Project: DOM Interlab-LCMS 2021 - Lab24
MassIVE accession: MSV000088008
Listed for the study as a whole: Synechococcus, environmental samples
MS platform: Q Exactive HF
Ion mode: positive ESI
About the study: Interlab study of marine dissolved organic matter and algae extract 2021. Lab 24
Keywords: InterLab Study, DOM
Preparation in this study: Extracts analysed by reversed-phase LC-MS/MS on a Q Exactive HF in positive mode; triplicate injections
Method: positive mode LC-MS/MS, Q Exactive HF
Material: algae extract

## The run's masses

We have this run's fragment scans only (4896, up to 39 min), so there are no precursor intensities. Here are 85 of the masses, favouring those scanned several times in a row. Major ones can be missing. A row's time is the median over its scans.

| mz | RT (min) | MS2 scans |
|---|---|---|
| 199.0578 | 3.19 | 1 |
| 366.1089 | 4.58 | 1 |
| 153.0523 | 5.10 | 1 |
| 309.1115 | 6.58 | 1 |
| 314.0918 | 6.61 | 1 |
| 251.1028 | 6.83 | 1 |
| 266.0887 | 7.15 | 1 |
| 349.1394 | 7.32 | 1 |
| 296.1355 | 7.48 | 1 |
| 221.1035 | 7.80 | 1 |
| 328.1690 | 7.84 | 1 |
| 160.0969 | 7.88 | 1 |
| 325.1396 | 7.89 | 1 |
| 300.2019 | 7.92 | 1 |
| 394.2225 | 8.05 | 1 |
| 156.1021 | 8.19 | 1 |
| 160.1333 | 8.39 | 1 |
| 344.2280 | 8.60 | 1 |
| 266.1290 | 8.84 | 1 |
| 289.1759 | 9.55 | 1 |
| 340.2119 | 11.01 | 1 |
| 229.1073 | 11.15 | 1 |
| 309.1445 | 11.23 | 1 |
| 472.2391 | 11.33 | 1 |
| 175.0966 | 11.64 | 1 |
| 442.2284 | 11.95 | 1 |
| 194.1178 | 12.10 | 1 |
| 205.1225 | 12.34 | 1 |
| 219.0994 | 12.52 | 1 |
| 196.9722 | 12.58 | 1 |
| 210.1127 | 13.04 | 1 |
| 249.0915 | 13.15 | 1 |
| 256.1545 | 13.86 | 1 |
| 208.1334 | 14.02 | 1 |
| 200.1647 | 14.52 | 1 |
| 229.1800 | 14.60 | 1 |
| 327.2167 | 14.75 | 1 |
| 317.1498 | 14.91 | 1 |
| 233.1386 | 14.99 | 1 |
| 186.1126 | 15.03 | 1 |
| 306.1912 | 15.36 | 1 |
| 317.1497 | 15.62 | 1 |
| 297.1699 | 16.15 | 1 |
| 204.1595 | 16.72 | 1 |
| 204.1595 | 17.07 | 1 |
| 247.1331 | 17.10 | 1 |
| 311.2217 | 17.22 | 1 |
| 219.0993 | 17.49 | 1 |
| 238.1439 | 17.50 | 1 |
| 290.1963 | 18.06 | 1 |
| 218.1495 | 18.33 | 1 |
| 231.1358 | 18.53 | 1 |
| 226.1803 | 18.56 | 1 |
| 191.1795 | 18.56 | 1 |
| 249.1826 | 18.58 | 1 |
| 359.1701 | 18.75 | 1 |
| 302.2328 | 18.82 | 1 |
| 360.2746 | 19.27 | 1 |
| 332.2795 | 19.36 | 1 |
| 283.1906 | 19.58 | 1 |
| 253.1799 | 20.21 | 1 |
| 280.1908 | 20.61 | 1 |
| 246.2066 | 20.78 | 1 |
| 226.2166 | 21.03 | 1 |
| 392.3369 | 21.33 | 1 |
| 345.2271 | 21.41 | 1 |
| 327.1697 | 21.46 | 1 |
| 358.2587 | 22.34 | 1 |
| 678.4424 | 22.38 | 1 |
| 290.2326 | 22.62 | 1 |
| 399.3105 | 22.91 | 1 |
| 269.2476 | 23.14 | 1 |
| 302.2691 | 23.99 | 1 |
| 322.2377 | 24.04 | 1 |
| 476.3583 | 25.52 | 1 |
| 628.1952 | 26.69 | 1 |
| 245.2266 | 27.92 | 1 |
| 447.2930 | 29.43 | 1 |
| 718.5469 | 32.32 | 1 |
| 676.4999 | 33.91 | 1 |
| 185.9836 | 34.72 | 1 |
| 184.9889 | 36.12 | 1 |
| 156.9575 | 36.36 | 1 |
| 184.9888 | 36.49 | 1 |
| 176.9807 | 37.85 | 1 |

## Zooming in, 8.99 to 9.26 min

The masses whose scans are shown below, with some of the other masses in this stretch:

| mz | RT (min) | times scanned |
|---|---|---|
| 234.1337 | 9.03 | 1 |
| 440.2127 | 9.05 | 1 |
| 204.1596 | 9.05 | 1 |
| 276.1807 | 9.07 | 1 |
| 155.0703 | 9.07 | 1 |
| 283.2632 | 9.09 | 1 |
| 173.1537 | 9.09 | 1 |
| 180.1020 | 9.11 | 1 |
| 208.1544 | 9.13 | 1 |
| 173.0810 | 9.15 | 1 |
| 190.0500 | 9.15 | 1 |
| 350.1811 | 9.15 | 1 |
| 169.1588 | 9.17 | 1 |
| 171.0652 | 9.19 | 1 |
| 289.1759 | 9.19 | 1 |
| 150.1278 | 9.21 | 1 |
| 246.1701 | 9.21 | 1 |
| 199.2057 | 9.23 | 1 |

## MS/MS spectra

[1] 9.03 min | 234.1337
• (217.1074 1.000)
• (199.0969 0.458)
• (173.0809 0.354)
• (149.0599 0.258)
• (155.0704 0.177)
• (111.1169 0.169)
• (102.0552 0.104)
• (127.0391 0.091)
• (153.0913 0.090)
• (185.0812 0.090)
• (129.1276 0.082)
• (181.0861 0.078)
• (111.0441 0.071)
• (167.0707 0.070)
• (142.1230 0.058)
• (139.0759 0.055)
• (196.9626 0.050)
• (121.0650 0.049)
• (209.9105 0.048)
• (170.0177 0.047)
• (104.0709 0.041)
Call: Ion C10H20NO5+, likely [M+NH4]+ of C10H16O5; structure open.
Peak formulas, by exact mass:
m/z 217.1074 C10H17O5+ (NH3 lost)
m/z 199.0969 C10H15O4+ (H2O + NH3 lost)
m/z 185.0812 C9H13O4+
m/z 181.0861 C10H13O3+ (2 H2O + NH3 lost)
m/z 173.0809 C8H13O4+ (C2H7NO lost)
m/z 167.0707 C9H11O3+
m/z 155.0704 C8H11O3+
m/z 153.0913 C9H13O2+
m/z 149.0599 C9H9O2+
m/z 139.0759 C8H11O2+
m/z 129.1276 C8H17O+
m/z 127.0391 C6H7O3+
m/z 121.0650 C8H9O+
m/z 111.1169 C8H15+
m/z 111.0441 C6H7O2+

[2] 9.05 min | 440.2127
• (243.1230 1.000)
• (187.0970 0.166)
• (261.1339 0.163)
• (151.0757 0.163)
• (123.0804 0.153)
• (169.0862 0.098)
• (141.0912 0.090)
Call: Ion C18H34NO11+, likely [M+NH4]+ of C18H30O11; structure open.
Peak formulas, by exact mass:
m/z 261.1339 C12H21O6+
m/z 243.1230 C12H19O5+
m/z 187.0970 C9H15O4+
m/z 169.0862 C9H13O3+
m/z 151.0757 C9H11O2+
m/z 141.0912 C8H13O2+
m/z 123.0804 C8H11O+

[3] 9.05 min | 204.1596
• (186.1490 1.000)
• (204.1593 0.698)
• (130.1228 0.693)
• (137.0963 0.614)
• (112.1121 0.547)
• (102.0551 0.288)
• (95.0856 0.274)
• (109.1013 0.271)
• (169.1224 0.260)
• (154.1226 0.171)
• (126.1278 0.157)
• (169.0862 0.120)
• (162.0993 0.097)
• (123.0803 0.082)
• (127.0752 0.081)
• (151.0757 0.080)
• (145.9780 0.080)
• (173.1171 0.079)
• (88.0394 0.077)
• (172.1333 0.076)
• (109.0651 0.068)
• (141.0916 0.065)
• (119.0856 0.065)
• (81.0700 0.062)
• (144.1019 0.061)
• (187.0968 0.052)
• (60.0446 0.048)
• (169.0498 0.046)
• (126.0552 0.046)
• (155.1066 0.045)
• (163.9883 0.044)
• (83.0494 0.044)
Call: The ion is C10H22NO3+.
Peak formulas, by exact mass:
m/z 204.1593 C10H22NO3+ (precursor)
m/z 186.1490 C10H20NO2+ (H2O lost)
m/z 173.1171 C9H17O3+ (CH5N lost)
m/z 172.1333 C9H18NO2+ (CH4O lost)
m/z 169.1224 C10H17O2+ (H2O + NH3 lost)
m/z 155.1066 C9H15O2+
m/z 154.1226 C9H16NO+
m/z 144.1019 C7H14NO2+ (C3H8O lost)
m/z 141.0916 C8H13O2+
m/z 137.0963 C9H13O+
m/z 130.1228 C7H16NO+ (C3H6O2 lost)
m/z 127.0752 C7H11O2+
m/z 126.1278 C8H16N+ (C2H6O3 lost)
m/z 123.0803 C8H11O+
m/z 119.0856 C9H11+
m/z 112.1121 C7H14N+ (C3H8O3 lost)
m/z 109.1013 C8H13+
m/z 109.0651 C7H9O+
m/z 102.0551 C4H8NO2+
m/z 95.0856 C7H11+
m/z 88.0394 C3H6NO2+
m/z 83.0494 C5H7O+
m/z 81.0700 C6H9+
m/z 60.0446 C2H6NO+

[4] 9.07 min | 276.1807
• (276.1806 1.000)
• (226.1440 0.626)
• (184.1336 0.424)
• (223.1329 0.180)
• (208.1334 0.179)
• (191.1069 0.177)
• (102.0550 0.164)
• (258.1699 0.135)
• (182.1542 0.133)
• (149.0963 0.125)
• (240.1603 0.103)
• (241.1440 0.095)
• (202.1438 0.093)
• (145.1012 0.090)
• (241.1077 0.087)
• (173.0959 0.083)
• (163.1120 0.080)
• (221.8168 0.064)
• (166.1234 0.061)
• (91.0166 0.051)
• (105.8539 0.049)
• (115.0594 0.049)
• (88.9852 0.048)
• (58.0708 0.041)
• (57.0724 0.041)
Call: Ion C13H26NO5+, likely [M+H]+ of C13H25NO5; structure open.
Peak formulas, by exact mass:
m/z 276.1806 C13H26NO5+ (precursor)
m/z 258.1699 C13H24NO4+ (H2O lost)
m/z 241.1440 C13H21O4+ (H2O + NH3 lost)
m/z 240.1603 C13H22NO3+ (2 H2O lost)
m/z 226.1440 C12H20NO3+
m/z 223.1329 C13H19O3+ (2 H2O + NH3 lost)
m/z 208.1334 C12H18NO2+
m/z 202.1438 C10H20NO3+ (C3H6O2 lost)
m/z 191.1069 C12H15O2+
m/z 184.1336 C10H18NO2+ (C3H8O3 lost)
m/z 182.1542 C11H20NO+ (C2H6O4 lost)
m/z 173.0959 C12H13O+
m/z 166.1234 C10H16NO+
m/z 163.1120 C11H15O+
m/z 149.0963 C10H13O+
m/z 145.1012 C11H13+
m/z 102.0550 C4H8NO2+

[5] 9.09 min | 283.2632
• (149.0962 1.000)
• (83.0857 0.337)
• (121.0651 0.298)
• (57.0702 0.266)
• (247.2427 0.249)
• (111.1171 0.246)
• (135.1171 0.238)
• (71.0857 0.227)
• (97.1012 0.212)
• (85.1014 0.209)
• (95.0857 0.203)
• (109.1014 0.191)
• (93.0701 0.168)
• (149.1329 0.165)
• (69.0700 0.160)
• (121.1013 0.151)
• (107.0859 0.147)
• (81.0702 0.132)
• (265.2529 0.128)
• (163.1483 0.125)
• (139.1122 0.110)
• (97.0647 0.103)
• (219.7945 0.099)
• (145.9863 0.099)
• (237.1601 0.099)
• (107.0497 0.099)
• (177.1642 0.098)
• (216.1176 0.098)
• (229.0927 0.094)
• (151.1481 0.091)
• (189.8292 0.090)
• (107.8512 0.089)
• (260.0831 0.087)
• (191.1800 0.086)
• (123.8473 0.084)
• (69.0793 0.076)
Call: Ion C18H35O2+, likely [M+H]+ of C18H34O2; structure open.
Peak formulas, by exact mass:
m/z 265.2529 C18H33O+ (H2O lost)
m/z 247.2427 C18H31+ (2 H2O lost)
m/z 151.1481 C11H19+
m/z 149.1329 C11H17+
m/z 139.1122 C9H15O+
m/z 135.1171 C10H15+
m/z 111.1171 C8H15+
m/z 109.1014 C8H13+
m/z 107.0859 C8H11+
m/z 97.1012 C7H13+
m/z 97.0647 C6H9O+
m/z 95.0857 C7H11+
m/z 93.0701 C7H9+
m/z 85.1014 C6H13+
m/z 83.0857 C6H11+
m/z 81.0702 C6H9+
m/z 71.0857 C5H11+
m/z 69.0700 C5H9+
m/z 57.0702 C4H9+

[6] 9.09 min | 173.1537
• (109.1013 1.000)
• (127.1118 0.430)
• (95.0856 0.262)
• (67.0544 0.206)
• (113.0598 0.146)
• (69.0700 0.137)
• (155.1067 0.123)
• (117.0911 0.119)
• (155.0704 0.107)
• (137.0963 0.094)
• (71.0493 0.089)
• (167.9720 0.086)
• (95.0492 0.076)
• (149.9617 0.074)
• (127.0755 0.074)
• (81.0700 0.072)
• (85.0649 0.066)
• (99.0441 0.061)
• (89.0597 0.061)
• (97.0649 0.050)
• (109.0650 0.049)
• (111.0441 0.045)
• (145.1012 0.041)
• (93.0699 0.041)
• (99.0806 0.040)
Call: Ion C10H21O2+, likely [M+H]+ of C10H20O2; structure open.
Peak formulas, by exact mass:
m/z 127.1118 C8H15O+ (C2H6O lost)
m/z 117.0911 C6H13O2+ (C4H8 lost)
m/z 109.1013 C8H13+
m/z 99.0806 C6H11O+ (C4H10O lost)
m/z 95.0856 C7H11+
m/z 93.0699 C7H9+
m/z 85.0649 C5H9O+ (C5H12O lost)
m/z 81.0700 C6H9+
m/z 71.0493 C4H7O+
m/z 69.0700 C5H9+
m/z 67.0544 C5H7+

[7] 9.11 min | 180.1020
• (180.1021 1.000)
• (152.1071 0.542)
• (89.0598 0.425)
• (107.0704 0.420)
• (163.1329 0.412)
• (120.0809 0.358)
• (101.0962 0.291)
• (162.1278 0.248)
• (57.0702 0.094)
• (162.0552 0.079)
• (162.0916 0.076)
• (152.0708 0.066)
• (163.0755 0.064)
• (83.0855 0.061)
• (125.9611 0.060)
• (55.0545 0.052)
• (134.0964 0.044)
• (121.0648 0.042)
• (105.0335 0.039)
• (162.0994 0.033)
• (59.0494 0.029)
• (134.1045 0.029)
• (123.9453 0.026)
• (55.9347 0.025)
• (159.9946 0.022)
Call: The ion is C10H14NO2+.
Peak formulas, by exact mass:
m/z 180.1021 C10H14NO2+ (precursor)
m/z 163.0755 C10H11O2+ (NH3 lost)
m/z 162.0916 C10H12NO+ (H2O lost)
m/z 152.1071 C9H14NO+ (CO lost)
m/z 152.0708 C8H10NO2+ (C2H4 lost)
m/z 134.0964 C9H12N+ (CH2O2 lost)
m/z 121.0648 C8H9O+ (C2H5NO lost)
m/z 120.0809 C8H10N+ (C2H4O2 lost)
m/z 105.0335 C7H5O+ (C3H9NO lost)
m/z 83.0855 C6H11+ (C4H3NO2 lost)
m/z 59.0494 C3H7O+
m/z 57.0702 C4H9+
m/z 55.0545 C4H7+

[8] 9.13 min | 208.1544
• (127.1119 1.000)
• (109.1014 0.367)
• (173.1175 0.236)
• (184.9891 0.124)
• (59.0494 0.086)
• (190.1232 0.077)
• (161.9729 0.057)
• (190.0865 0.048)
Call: Ion formula probably C9H22NO4+.
Peak formulas, by exact mass:
m/z 173.1175 C9H17O3+ (H2O + NH3 lost)
m/z 127.1119 C8H15O+
m/z 109.1014 C8H13+
m/z 59.0494 C3H7O+

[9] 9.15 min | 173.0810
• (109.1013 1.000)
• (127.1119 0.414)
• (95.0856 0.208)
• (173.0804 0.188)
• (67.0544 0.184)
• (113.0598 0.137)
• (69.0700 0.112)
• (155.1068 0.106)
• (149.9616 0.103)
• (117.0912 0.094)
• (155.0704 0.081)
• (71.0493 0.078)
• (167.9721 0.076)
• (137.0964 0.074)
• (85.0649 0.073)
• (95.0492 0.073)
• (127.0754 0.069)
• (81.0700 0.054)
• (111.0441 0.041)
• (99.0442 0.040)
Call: Ion C8H13O4+, likely [M+H]+ of C8H12O4; structure open.

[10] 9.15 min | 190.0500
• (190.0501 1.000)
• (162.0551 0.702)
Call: Ion C10H8NO3+, likely [M+H]+ of C10H7NO3; structure open. The call may need more than this one scan.
Candidates for C10H7NO3 [M+H]+, with the chance of each:
Kynurenic acid, O=C(O)c1cc(=O)c2ccccc2[nH]1, p=0.45
8-hydroxy-2-quinolinecarboxylic acid, O=C(O)c1ccc2cccc(O)c2n1, p=0.04
something else, p=0.51
Peak formulas, by exact mass:
m/z 190.0501 C10H8NO3+ (precursor)
m/z 162.0551 C9H8NO2+ (CO lost)

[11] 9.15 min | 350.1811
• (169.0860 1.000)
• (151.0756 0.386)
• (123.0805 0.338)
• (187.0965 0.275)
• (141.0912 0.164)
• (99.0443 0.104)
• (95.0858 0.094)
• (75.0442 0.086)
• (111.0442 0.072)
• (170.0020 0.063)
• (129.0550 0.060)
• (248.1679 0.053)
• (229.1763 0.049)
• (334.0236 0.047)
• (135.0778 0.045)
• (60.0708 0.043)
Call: Ion C15H28NO8+, likely [M+NH4]+ of C15H24O8; structure open.
Peak formulas, by exact mass:
m/z 187.0965 C9H15O4+
m/z 169.0860 C9H13O3+
m/z 151.0756 C9H11O2+
m/z 141.0912 C8H13O2+
m/z 129.0550 C6H9O3+
m/z 123.0805 C8H11O+
m/z 111.0442 C6H7O2+
m/z 99.0443 C5H7O2+
m/z 95.0858 C7H11+
m/z 75.0442 C3H7O2+

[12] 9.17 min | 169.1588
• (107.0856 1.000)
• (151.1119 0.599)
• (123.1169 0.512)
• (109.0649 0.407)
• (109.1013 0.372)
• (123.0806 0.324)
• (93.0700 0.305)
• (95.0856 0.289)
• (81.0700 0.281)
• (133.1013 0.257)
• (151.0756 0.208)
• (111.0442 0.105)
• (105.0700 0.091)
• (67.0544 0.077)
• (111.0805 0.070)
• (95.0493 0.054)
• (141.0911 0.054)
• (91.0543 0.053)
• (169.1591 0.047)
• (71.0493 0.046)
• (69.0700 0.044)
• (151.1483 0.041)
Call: Ion C11H21O+, likely [M+H]+ of C11H20O; structure open.
Peak formulas, by exact mass:
m/z 169.1591 C11H21O+ (precursor)
m/z 151.1483 C11H19+ (H2O lost)
m/z 123.1169 C9H15+ (C2H6O lost)
m/z 111.0805 C7H11O+ (C4H10 lost)
m/z 109.1013 C8H13+ (C3H8O lost)
m/z 107.0856 C8H11+
m/z 95.0856 C7H11+ (C4H10O lost)
m/z 81.0700 C6H9+ (C5H12O lost)
m/z 71.0493 C4H7O+ (C7H14 lost)
m/z 69.0700 C5H9+
m/z 67.0544 C5H7+

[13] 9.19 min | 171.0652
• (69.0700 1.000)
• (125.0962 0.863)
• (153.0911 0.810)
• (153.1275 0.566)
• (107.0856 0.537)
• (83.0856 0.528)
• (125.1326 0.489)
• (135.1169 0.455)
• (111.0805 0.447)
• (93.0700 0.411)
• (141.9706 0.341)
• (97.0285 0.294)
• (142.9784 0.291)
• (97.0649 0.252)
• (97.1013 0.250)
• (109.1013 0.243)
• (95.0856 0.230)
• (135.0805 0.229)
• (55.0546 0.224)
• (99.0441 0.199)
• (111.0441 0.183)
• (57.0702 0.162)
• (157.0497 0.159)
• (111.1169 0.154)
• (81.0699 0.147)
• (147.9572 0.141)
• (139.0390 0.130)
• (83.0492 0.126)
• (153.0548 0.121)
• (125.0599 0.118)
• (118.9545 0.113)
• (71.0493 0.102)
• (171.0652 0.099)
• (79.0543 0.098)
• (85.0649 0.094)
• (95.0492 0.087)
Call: Ion C8H11O4+, likely [M+H]+ of C8H10O4; structure open.

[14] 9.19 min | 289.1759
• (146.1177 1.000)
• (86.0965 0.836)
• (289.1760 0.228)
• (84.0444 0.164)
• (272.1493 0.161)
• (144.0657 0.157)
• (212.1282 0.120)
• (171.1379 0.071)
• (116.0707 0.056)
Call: Ion C13H25N2O5+, likely [M+H]+ of C13H24N2O5; structure open. Class: Carboxylic acids and derivatives.
Candidates for C13H24N2O5 [M+H]+, with the chance of each:
COC(=O)C(N)CCC(=O)NC(CC(C)C)C(=O)OC (in silico), p=0.13
something else, p=0.87
Peak formulas, by exact mass:
m/z 289.1760 C13H25N2O5+ (precursor)
m/z 272.1493 C13H22NO5+ (NH3 lost)
m/z 212.1282 C11H18NO3+ (C2H7NO2 lost)
m/z 171.1379 C10H19O2+
m/z 146.1177 C7H16NO2+
m/z 144.0657 C6H10NO3+
m/z 116.0707 C5H10NO2+
m/z 86.0965 C5H12N+
m/z 84.0444 C4H6NO+

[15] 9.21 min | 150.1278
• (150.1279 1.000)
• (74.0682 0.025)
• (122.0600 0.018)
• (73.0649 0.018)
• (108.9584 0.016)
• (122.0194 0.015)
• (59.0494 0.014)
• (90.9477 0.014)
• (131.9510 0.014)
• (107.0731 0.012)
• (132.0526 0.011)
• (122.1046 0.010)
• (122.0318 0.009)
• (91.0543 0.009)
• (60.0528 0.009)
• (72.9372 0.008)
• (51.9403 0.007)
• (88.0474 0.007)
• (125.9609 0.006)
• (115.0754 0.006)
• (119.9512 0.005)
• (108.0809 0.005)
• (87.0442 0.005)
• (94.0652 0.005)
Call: Ion formula probably C10H16N+.

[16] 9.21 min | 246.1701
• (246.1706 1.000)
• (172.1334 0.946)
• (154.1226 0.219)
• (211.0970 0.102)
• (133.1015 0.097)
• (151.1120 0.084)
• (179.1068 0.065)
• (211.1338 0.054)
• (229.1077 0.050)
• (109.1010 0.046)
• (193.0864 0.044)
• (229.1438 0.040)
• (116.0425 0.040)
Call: The ion is C12H24NO4+.
Peak formulas, by exact mass:
m/z 246.1706 C12H24NO4+ (precursor)
m/z 229.1438 C12H21O4+ (NH3 lost)
m/z 211.1338 C12H19O3+ (H2O + NH3 lost)
m/z 179.1068 C11H15O2+
m/z 172.1334 C9H18NO2+ (C3H6O2 lost)
m/z 154.1226 C9H16NO+ (C3H8O3 lost)
m/z 151.1120 C10H15O+
m/z 133.1015 C10H13+
m/z 109.1010 C8H13+

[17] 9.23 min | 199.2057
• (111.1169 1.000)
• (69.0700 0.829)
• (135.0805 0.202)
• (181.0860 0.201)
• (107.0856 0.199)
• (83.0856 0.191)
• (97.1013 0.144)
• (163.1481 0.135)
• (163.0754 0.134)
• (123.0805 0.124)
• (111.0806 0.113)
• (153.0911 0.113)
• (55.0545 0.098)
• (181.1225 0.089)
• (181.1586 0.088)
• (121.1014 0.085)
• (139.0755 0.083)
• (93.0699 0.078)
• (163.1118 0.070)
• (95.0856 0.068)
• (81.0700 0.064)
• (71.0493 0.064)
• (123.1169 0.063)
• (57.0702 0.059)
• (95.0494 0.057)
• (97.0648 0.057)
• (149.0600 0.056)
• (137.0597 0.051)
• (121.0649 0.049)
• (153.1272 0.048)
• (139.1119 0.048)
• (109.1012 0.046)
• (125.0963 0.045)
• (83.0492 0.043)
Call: Ion C13H27O+, likely [M+H]+ of C13H26O; structure open.
Peak formulas, by exact mass:
m/z 111.1169 C8H15+ (C5H12O lost)
m/z 109.1012 C8H13+
m/z 97.1013 C7H13+
m/z 95.0856 C7H11+
m/z 83.0856 C6H11+
m/z 81.0700 C6H9+
m/z 71.0493 C4H7O+
m/z 69.0700 C5H9+
m/z 57.0702 C4H9+
m/z 55.0545 C4H7+

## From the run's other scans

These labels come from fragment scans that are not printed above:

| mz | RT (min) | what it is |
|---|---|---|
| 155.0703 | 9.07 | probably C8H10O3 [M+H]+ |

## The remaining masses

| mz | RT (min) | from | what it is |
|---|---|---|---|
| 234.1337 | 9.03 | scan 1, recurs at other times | probably C10H16O5 [M+NH4]+ (perhaps background, or a peak's tail) |
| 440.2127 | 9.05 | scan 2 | probably C18H30O11 [M+NH4]+ |
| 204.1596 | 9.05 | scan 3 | C10H22NO3+ |
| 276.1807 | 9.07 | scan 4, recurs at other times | probably C13H25NO5 [M+H]+ (perhaps background, or a peak's tail) |
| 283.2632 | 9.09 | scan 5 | probably C18H34O2 [M+H]+ |
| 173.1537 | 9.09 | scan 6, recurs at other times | probably C10H20O2 [M+H]+ (perhaps background, or a peak's tail) |
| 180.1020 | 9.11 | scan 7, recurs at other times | C10H14NO2+ (perhaps background, or a peak's tail) |
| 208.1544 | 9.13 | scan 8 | tentatively C9H22NO4+ |
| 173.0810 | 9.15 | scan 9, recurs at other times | probably C8H12O4 [M+H]+ (perhaps background, or a peak's tail) |
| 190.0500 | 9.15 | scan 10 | probably C10H7NO3 [M+H]+ |
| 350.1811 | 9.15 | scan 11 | probably C15H24O8 [M+NH4]+ |
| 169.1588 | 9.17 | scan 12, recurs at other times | probably C11H20O [M+H]+ (perhaps background, or a peak's tail) |
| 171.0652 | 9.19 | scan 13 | probably C8H10O4 [M+H]+ |
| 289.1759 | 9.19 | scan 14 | probably C13H24N2O5 [M+H]+ |
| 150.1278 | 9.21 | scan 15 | tentatively C10H16N+ |
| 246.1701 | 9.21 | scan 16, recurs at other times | C12H24NO4+ (perhaps background, or a peak's tail) |
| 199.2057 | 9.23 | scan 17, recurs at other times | probably C13H26O [M+H]+ (perhaps background, or a peak's tail) |